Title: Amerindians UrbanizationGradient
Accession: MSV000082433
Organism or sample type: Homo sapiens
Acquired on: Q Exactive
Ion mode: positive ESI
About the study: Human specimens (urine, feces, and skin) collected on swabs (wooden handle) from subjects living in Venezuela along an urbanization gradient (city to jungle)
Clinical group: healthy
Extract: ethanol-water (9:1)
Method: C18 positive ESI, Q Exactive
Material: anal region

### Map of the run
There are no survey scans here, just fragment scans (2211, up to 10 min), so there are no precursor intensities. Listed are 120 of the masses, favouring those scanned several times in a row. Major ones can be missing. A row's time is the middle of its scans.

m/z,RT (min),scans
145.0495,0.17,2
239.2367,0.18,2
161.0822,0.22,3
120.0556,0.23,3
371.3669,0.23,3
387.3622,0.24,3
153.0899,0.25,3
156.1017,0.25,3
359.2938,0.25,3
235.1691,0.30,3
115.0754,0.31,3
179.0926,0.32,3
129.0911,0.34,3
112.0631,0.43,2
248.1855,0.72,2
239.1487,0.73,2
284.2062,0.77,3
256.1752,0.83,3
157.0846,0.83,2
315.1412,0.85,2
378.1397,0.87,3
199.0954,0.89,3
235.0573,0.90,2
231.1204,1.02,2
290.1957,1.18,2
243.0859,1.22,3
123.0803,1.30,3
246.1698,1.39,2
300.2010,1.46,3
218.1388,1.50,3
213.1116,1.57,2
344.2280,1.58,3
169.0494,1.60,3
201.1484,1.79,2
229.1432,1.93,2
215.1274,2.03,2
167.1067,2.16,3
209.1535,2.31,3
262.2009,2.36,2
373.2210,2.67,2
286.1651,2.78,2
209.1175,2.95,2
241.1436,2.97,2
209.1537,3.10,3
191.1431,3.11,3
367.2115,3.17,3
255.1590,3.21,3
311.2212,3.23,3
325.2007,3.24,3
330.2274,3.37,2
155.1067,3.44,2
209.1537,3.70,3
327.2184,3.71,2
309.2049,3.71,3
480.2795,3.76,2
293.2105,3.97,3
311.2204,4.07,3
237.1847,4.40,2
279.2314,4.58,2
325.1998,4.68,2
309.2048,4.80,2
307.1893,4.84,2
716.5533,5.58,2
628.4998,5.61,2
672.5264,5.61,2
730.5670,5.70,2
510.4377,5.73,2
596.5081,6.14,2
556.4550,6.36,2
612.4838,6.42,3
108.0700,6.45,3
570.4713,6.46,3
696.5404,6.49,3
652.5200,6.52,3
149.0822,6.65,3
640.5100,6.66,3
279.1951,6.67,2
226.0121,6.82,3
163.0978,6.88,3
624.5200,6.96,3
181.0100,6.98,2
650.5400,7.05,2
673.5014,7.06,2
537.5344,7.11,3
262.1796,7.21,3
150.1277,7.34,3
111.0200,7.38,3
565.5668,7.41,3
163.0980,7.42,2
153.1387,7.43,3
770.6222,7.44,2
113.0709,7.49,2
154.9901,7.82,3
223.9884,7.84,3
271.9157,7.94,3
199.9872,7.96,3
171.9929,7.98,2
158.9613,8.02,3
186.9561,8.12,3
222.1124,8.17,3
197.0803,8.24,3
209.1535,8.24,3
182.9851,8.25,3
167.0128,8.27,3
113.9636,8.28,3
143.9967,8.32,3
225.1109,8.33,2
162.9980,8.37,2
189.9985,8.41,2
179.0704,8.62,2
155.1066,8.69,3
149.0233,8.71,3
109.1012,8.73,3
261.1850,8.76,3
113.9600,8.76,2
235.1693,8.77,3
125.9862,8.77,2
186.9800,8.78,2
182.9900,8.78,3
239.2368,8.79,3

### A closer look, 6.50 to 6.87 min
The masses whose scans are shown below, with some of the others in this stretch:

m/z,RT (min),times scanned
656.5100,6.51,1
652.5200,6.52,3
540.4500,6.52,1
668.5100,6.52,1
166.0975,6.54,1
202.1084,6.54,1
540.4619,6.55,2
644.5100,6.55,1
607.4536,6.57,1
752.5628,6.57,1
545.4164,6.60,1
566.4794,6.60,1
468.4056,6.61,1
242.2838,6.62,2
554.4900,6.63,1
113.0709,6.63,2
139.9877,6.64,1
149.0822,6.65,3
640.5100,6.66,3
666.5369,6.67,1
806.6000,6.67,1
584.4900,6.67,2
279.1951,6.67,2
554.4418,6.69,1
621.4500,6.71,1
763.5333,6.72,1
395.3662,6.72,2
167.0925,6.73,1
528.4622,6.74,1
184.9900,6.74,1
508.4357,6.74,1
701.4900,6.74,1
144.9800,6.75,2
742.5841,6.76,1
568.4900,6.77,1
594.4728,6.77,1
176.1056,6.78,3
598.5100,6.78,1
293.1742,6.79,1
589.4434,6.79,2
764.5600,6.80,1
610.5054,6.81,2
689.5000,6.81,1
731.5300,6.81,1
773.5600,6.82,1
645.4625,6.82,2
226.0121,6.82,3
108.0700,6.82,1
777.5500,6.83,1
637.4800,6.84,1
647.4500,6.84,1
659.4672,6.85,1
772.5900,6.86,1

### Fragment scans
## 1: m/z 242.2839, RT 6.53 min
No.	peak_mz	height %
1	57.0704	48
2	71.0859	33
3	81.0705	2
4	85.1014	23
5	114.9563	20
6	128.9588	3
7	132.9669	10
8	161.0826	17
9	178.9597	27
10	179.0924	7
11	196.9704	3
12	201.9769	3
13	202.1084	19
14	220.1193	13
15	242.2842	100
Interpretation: Composition C16H36N+; not identified further.

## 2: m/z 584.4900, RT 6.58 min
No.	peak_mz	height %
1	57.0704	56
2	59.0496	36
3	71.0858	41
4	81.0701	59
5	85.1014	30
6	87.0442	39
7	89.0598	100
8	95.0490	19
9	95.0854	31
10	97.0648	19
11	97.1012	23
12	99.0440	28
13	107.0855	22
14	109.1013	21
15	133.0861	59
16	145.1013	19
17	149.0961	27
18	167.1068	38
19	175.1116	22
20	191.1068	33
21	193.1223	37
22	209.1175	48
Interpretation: Best ion formula, uncertain: C34H66NO6+. Another ion of the same compound would help confirm this. (p = 0.73).
Assigned peaks: 57.0704 C4H9+ | 59.0496 C3H7O+ | 71.0858 C5H11+ | 81.0701 C6H9+ | 85.1014 C6H13+ | 87.0442 C4H7O2+ | 95.0490 C6H7O+ | 95.0854 C7H11+ | 97.0648 C6H9O+ | 97.1012 C7H13+ | 99.0440 C5H7O2+ | 107.0855 C8H11+ | 109.1013 C8H13+ | 145.1013 C11H13+ | 149.0961 C10H13O+ | 167.1068 C10H15O2+ | 175.1116 C12H15O+ | 191.1068 C12H15O2+ | 193.1223 C12H17O2+ | 209.1175 C12H17O3+

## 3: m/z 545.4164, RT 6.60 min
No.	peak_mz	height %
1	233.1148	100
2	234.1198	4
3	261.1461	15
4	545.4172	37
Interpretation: Best ion formula, uncertain: C32H58NaO5+. This scan alone may not settle the call. (p = 0.66).
Assigned peaks: 233.1148 C12H18NaO3+ | 261.1461 C14H22NaO3+ | 545.4172 C32H58NaO5+ precursor

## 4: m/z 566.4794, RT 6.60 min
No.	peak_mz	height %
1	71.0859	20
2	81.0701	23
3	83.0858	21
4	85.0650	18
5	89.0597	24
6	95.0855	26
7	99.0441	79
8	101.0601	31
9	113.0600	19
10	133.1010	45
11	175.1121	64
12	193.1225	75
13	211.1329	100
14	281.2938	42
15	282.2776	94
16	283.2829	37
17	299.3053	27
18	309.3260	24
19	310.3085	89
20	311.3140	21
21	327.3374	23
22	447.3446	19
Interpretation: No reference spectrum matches. No confident formula. Low-mass fragments fit 113.0600 C6H9O2+, 101.0601 C5H9O2+, 99.0441 C5H7O2+, 95.0855 C7H11+, 89.0597 C4H9O2+, 85.0650 C5H9O+, 83.0858 C6H11+, 81.0701 C6H9+, 71.0859 C5H11+.

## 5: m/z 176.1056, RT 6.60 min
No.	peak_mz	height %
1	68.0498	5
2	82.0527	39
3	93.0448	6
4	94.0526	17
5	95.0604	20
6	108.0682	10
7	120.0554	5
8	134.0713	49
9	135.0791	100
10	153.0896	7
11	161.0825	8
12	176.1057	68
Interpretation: Best ion formula, uncertain: C9H15NNaO+. Another ion of the same compound would help confirm this.

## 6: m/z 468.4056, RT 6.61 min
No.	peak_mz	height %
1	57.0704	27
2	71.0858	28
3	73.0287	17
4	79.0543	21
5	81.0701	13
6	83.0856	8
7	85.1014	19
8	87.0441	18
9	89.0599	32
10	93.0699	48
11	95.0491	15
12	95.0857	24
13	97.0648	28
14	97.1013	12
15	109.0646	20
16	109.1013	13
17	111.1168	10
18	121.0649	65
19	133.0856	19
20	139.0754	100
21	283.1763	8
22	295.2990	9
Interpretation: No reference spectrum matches. No confident formula. Low-mass fragments fit 121.0649 C8H9O+, 111.1168 C8H15+, 109.1013 C8H13+, 97.1013 C7H13+, 97.0648 C6H9O+, 95.0857 C7H11+, 95.0491 C6H7O+, 93.0699 C7H9+, 89.0599 C4H9O2+, 87.0441 C4H7O2+, 85.1014 C6H13+, 83.0856 C6H11+, 81.0701 C6H9+, 79.0543 C6H7+, 73.0287 C3H5O2+, 71.0858 C5H11+, 57.0704 C4H9+.

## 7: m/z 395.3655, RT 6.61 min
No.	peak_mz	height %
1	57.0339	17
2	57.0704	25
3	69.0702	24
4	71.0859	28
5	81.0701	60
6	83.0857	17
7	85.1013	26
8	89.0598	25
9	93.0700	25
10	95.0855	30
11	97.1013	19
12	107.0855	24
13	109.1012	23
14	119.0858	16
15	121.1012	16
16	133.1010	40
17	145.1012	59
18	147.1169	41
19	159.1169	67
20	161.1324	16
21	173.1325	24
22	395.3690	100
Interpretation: Ion C29H47+, likely [M+H-2H2O]+ of C29H50O2; structure open. (p = 0.85).
Assigned peaks: 57.0704 C4H9+ | 69.0702 C5H9+ | 71.0859 C5H11+ | 81.0701 C6H9+ | 83.0857 C6H11+ | 85.1013 C6H13+ | 93.0700 C7H9+ | 95.0855 C7H11+ | 97.1013 C7H13+ | 107.0855 C8H11+ | 109.1012 C8H13+ | 119.0858 C9H11+ | 145.1012 C11H13+ | 147.1169 C11H15+ | 159.1169 C12H15+ | 161.1324 C12H17+ | 173.1325 C13H17+ | 395.3690 C29H47+ precursor

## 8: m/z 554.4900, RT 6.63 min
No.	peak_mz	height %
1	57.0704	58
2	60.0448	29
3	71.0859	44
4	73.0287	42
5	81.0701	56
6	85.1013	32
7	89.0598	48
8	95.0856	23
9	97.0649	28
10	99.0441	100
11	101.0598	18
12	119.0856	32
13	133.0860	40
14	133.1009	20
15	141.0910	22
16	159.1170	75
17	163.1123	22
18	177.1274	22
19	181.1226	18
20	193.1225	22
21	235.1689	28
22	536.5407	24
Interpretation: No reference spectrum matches. No confident formula. Low-mass fragments fit 163.1123 C11H15O+, 159.1170 C12H15+, 119.0856 C9H11+, 101.0598 C5H9O2+, 99.0441 C5H7O2+, 97.0649 C6H9O+, 95.0856 C7H11+, 89.0598 C4H9O2+, 85.1013 C6H13+, 81.0701 C6H9+, 73.0287 C3H5O2+, 71.0859 C5H11+, 60.0448 C2H6NO+, 57.0704 C4H9+.

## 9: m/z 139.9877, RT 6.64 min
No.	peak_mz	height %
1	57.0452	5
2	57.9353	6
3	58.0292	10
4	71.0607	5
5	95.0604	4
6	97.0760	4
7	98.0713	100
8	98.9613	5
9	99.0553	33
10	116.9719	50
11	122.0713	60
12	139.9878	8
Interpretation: Reads as inorganic or metal-containing ion. This scan alone may not settle the call. (p = 0.78)

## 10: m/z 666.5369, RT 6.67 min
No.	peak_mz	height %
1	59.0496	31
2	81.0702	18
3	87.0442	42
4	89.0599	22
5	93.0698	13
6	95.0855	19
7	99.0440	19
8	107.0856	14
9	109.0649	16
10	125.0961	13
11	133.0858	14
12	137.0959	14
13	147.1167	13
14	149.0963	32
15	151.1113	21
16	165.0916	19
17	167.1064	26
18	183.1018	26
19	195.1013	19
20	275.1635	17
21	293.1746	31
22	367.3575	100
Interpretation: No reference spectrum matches. No confident formula. Low-mass fragments fit 165.0916 C10H13O2+, 149.0963 C10H13O+, 147.1167 C11H15+, 109.0649 C7H9O+, 107.0856 C8H11+, 95.0855 C7H11+, 93.0698 C7H9+, 89.0599 C4H9O2+, 87.0442 C4H7O2+, 81.0702 C6H9+, 59.0496 C3H7O+.

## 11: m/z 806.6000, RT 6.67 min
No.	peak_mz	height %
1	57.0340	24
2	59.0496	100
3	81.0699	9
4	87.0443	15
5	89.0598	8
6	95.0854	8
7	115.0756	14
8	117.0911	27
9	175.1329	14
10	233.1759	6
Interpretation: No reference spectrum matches. No confident formula. Low-mass fragments fit 117.0911 C6H13O2+, 115.0756 C6H11O2+, 95.0854 C7H11+, 89.0598 C4H9O2+, 87.0443 C4H7O2+, 81.0699 C6H9+, 59.0496 C3H7O+, 57.0340 C3H5O+.

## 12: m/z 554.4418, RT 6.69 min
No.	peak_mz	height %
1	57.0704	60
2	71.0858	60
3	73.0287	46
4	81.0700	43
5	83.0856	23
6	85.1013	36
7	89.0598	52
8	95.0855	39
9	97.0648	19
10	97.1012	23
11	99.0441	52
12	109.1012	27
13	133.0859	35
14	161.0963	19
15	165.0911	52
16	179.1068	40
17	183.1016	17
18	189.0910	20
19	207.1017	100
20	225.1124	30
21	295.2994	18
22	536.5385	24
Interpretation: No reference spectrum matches. No confident formula. Low-mass fragments fit 109.1012 C8H13+, 99.0441 C5H7O2+, 97.1012 C7H13+, 97.0648 C6H9O+, 95.0855 C7H11+, 89.0598 C4H9O2+, 85.1013 C6H13+, 83.0856 C6H11+, 81.0700 C6H9+, 73.0287 C3H5O2+, 71.0858 C5H11+, 57.0704 C4H9+.

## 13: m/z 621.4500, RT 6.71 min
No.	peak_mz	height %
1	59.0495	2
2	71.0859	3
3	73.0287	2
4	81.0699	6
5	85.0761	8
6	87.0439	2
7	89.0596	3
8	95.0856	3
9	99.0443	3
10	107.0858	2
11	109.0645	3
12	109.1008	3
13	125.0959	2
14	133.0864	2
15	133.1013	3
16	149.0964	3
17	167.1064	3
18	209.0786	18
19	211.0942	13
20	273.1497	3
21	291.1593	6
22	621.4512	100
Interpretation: Best ion formula, uncertain: C38H62NaO5+. Another ion of the same compound would help confirm this. (p = 0.71).
Assigned peaks: 59.0495 C3H7O+ | 71.0859 C5H11+ | 73.0287 C3H5O2+ | 81.0699 C6H9+ | 87.0439 C4H7O2+ | 95.0856 C7H11+ | 99.0443 C5H7O2+ | 107.0858 C8H11+ | 109.0645 C7H9O+ | 109.1008 C8H13+ | 149.0964 C10H13O+ | 167.1064 C10H15O2+ | 209.0786 C9H14NaO4+ | 211.0942 C9H16NaO4+ | 273.1497 C17H21O3+ | 291.1593 C17H23O4+ | 621.4512 C38H62NaO5+ precursor

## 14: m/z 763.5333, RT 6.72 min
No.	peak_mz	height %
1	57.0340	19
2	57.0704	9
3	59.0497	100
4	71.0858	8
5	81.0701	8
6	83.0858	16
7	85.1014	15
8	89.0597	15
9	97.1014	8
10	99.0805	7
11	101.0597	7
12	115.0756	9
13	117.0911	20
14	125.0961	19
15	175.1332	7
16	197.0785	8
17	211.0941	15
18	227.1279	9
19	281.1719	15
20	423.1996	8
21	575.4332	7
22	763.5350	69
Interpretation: Ion C42H76NaO10+, likely [M+Na]+ of C42H76O10; structure open. Another ion of the same compound would help confirm this. (p = 0.74).
Assigned peaks: 57.0340 C3H5O+ | 57.0704 C4H9+ | 59.0497 C3H7O+ | 71.0858 C5H11+ | 81.0701 C6H9+ | 83.0858 C6H11+ | 85.1014 C6H13+ | 97.1014 C7H13+ | 99.0805 C6H11O+ | 101.0597 C5H9O2+ | 115.0756 C6H11O2+ | 117.0911 C6H13O2+ | 175.1332 C9H19O3+ | 197.0785 C8H14NaO4+ | 211.0941 C9H16NaO4+ | 227.1279 C12H19O4+ | 281.1719 C14H26NaO4+ | 423.1996 C20H32NaO8+ | 575.4332 C35H59O6+ | 763.5350 C42H76NaO10+ precursor

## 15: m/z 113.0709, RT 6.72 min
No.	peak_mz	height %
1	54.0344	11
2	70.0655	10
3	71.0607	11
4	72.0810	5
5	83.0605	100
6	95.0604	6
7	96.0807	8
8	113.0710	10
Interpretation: Ion C5H9N2O+, likely [M+H]+ of C5H8N2O; structure open. (p = 0.78).
Assigned peaks: 54.0344 C3H4N+ | 70.0655 C4H8N+ | 71.0607 C3H7N2+ | 83.0605 C4H7N2+ | 95.0604 C5H7N2+ | 113.0710 C5H9N2O+ precursor

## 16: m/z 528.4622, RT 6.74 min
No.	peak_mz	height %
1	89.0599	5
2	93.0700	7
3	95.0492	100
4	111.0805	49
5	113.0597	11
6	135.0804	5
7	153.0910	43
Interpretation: The ion is best explained as C31H62NO5+.
Assigned peaks: 93.0700 C7H9+ | 95.0492 C6H7O+ | 111.0805 C7H11O+ | 113.0597 C6H9O2+ | 153.0910 C9H13O2+

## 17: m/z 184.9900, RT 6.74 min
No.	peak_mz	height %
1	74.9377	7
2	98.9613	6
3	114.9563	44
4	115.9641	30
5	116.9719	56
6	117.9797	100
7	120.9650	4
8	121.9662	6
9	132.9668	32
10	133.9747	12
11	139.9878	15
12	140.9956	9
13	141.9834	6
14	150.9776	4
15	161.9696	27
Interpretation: Reads as inorganic or metal-containing ion. (p = 0.80)

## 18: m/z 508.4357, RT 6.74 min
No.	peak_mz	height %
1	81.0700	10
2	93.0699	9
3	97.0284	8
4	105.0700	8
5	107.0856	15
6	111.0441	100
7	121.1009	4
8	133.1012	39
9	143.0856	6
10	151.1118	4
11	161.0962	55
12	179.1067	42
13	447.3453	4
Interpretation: Ion C31H58NO4+, likely [M+NH4]+ of C31H54O4; structure open. (p = 0.84).
Assigned peaks: 81.0700 C6H9+ | 93.0699 C7H9+ | 97.0284 C5H5O2+ | 105.0700 C8H9+ | 107.0856 C8H11+ | 111.0441 C6H7O2+ | 143.0856 C11H11+ | 151.1118 C10H15O+ | 161.0962 C11H13O+ | 179.1067 C11H15O2+

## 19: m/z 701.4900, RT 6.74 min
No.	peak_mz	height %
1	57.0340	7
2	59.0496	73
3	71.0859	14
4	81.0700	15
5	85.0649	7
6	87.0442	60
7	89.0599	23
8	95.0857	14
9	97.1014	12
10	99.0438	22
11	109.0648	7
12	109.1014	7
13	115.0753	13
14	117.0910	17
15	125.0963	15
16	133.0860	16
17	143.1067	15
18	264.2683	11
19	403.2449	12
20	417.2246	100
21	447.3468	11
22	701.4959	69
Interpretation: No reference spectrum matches. No confident formula. Low-mass fragments fit 143.1067 C8H15O2+, 109.1014 C8H13+, 109.0648 C7H9O+, 97.1014 C7H13+, 95.0857 C7H11+, 89.0599 C4H9O2+, 87.0442 C4H7O2+, 85.0649 C5H9O+, 81.0700 C6H9+, 71.0859 C5H11+, 59.0496 C3H7O+, 57.0340 C3H5O+.

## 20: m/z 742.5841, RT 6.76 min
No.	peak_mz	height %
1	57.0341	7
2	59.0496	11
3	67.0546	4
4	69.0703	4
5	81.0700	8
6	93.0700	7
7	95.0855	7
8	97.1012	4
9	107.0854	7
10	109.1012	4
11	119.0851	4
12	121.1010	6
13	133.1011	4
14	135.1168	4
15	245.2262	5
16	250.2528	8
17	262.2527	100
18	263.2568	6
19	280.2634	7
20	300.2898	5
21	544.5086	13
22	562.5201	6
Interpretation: Probably HexCer 36:2;O3, C42H79NO9, as [M+H]+. (p = 0.83).
Assigned peaks: 57.0341 C3H5O+ | 59.0496 C3H7O+ | 67.0546 C5H7+ | 69.0703 C5H9+ | 81.0700 C6H9+ | 93.0700 C7H9+ | 95.0855 C7H11+ | 97.1012 C7H13+ | 107.0854 C8H11+ | 109.1012 C8H13+ | 119.0851 C9H11+ | 135.1168 C10H15+ | 245.2262 C18H29+ | 250.2528 C17H32N+ | 262.2527 C18H32N+ | 280.2634 C18H34NO+ | 300.2898 C18H38NO2+ | 544.5086 C36H66NO2+ | 562.5201 C36H68NO3+

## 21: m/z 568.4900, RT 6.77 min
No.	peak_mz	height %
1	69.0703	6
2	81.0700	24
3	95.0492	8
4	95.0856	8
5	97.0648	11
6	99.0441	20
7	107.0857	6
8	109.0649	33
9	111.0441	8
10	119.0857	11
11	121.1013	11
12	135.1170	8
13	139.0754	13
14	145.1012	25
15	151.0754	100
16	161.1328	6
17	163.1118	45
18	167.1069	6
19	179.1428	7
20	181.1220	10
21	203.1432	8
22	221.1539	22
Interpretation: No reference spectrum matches. No confident formula. Low-mass fragments fit 163.1118 C11H15O+, 161.1328 C12H17+, 145.1012 C11H13+, 135.1170 C10H15+, 119.0857 C9H11+, 111.0441 C6H7O2+, 109.0649 C7H9O+, 107.0857 C8H11+, 99.0441 C5H7O2+, 97.0648 C6H9O+, 95.0856 C7H11+, 95.0492 C6H7O+, 81.0700 C6H9+, 69.0703 C5H9+.

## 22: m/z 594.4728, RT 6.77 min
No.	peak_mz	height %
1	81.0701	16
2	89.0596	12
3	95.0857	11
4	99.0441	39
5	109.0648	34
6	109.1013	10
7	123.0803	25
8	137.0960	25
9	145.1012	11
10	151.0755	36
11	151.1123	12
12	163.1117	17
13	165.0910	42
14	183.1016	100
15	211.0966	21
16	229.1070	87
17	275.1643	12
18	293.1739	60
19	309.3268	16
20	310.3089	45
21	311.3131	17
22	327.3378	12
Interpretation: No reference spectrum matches. No confident formula. Low-mass fragments fit 151.1123 C10H15O+, 145.1012 C11H13+, 109.1013 C8H13+, 109.0648 C7H9O+, 99.0441 C5H7O2+, 95.0857 C7H11+, 89.0596 C4H9O2+, 81.0701 C6H9+.

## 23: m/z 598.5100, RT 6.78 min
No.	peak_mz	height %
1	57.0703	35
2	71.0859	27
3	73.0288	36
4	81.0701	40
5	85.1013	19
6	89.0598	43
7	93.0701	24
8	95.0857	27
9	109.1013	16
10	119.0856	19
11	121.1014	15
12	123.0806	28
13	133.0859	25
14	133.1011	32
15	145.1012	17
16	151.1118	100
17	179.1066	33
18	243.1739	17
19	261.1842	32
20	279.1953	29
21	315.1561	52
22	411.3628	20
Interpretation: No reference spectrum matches. No confident formula. Low-mass fragments fit 151.1118 C10H15O+, 145.1012 C11H13+, 119.0856 C9H11+, 109.1013 C8H13+, 95.0857 C7H11+, 93.0701 C7H9+, 89.0598 C4H9O2+, 85.1013 C6H13+, 81.0701 C6H9+, 73.0288 C3H5O2+, 71.0859 C5H11+, 57.0703 C4H9+.

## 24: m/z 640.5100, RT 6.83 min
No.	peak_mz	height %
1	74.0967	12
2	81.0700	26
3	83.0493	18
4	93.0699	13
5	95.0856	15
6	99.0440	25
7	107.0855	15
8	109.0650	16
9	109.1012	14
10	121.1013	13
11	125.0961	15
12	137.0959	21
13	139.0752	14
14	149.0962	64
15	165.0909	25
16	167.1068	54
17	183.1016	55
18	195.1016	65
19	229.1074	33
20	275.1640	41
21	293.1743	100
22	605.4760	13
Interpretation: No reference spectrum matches. No confident formula. Low-mass fragments fit 149.0962 C10H13O+, 109.1012 C8H13+, 109.0650 C7H9O+, 107.0855 C8H11+, 99.0440 C5H7O2+, 95.0856 C7H11+, 93.0699 C7H9+, 83.0493 C5H7O+, 81.0700 C6H9+, 74.0967 C4H12N+.

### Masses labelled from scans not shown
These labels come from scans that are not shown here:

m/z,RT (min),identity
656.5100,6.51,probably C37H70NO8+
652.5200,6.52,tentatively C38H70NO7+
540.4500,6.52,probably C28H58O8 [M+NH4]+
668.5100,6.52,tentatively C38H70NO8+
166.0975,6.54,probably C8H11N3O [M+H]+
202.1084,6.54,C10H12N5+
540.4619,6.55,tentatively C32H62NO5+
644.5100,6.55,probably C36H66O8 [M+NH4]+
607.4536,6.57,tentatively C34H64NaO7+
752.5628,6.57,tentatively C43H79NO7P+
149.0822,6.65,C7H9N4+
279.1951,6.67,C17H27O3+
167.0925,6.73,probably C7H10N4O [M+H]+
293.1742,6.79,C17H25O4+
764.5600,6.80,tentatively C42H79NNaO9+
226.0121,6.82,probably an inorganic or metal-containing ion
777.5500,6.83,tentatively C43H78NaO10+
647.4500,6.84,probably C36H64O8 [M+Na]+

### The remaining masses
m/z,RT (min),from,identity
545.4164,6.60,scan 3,tentatively C32H58NaO5+
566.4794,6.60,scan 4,unknown
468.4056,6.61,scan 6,unknown
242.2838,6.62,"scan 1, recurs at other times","probably C16H36N+ (perhaps background, or a peak's tail)"
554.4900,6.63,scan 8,unknown
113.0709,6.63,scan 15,probably C5H8N2O [M+H]+
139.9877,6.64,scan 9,probably an inorganic or metal-containing ion
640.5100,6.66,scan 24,unknown
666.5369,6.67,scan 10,unknown
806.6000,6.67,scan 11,unknown
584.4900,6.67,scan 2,tentatively C34H66NO6+
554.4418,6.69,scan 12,unknown
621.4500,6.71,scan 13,tentatively C38H62NaO5+
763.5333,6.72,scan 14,probably C42H76O10 [M+Na]+
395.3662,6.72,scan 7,probably C29H50O2 [M+H-2H2O]+
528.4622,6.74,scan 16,C31H62NO5+
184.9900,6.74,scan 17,probably an inorganic or metal-containing ion
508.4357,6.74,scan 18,probably C31H54O4 [M+NH4]+
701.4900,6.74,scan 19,unknown
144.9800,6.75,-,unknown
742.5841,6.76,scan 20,"likely HexCer 36:2;O3, C42H79NO9 [M+H]+"
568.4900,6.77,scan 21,unknown
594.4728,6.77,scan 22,unknown
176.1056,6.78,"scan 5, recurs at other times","tentatively C9H15NNaO+ (perhaps background, or a peak's tail)"
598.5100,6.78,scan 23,unknown
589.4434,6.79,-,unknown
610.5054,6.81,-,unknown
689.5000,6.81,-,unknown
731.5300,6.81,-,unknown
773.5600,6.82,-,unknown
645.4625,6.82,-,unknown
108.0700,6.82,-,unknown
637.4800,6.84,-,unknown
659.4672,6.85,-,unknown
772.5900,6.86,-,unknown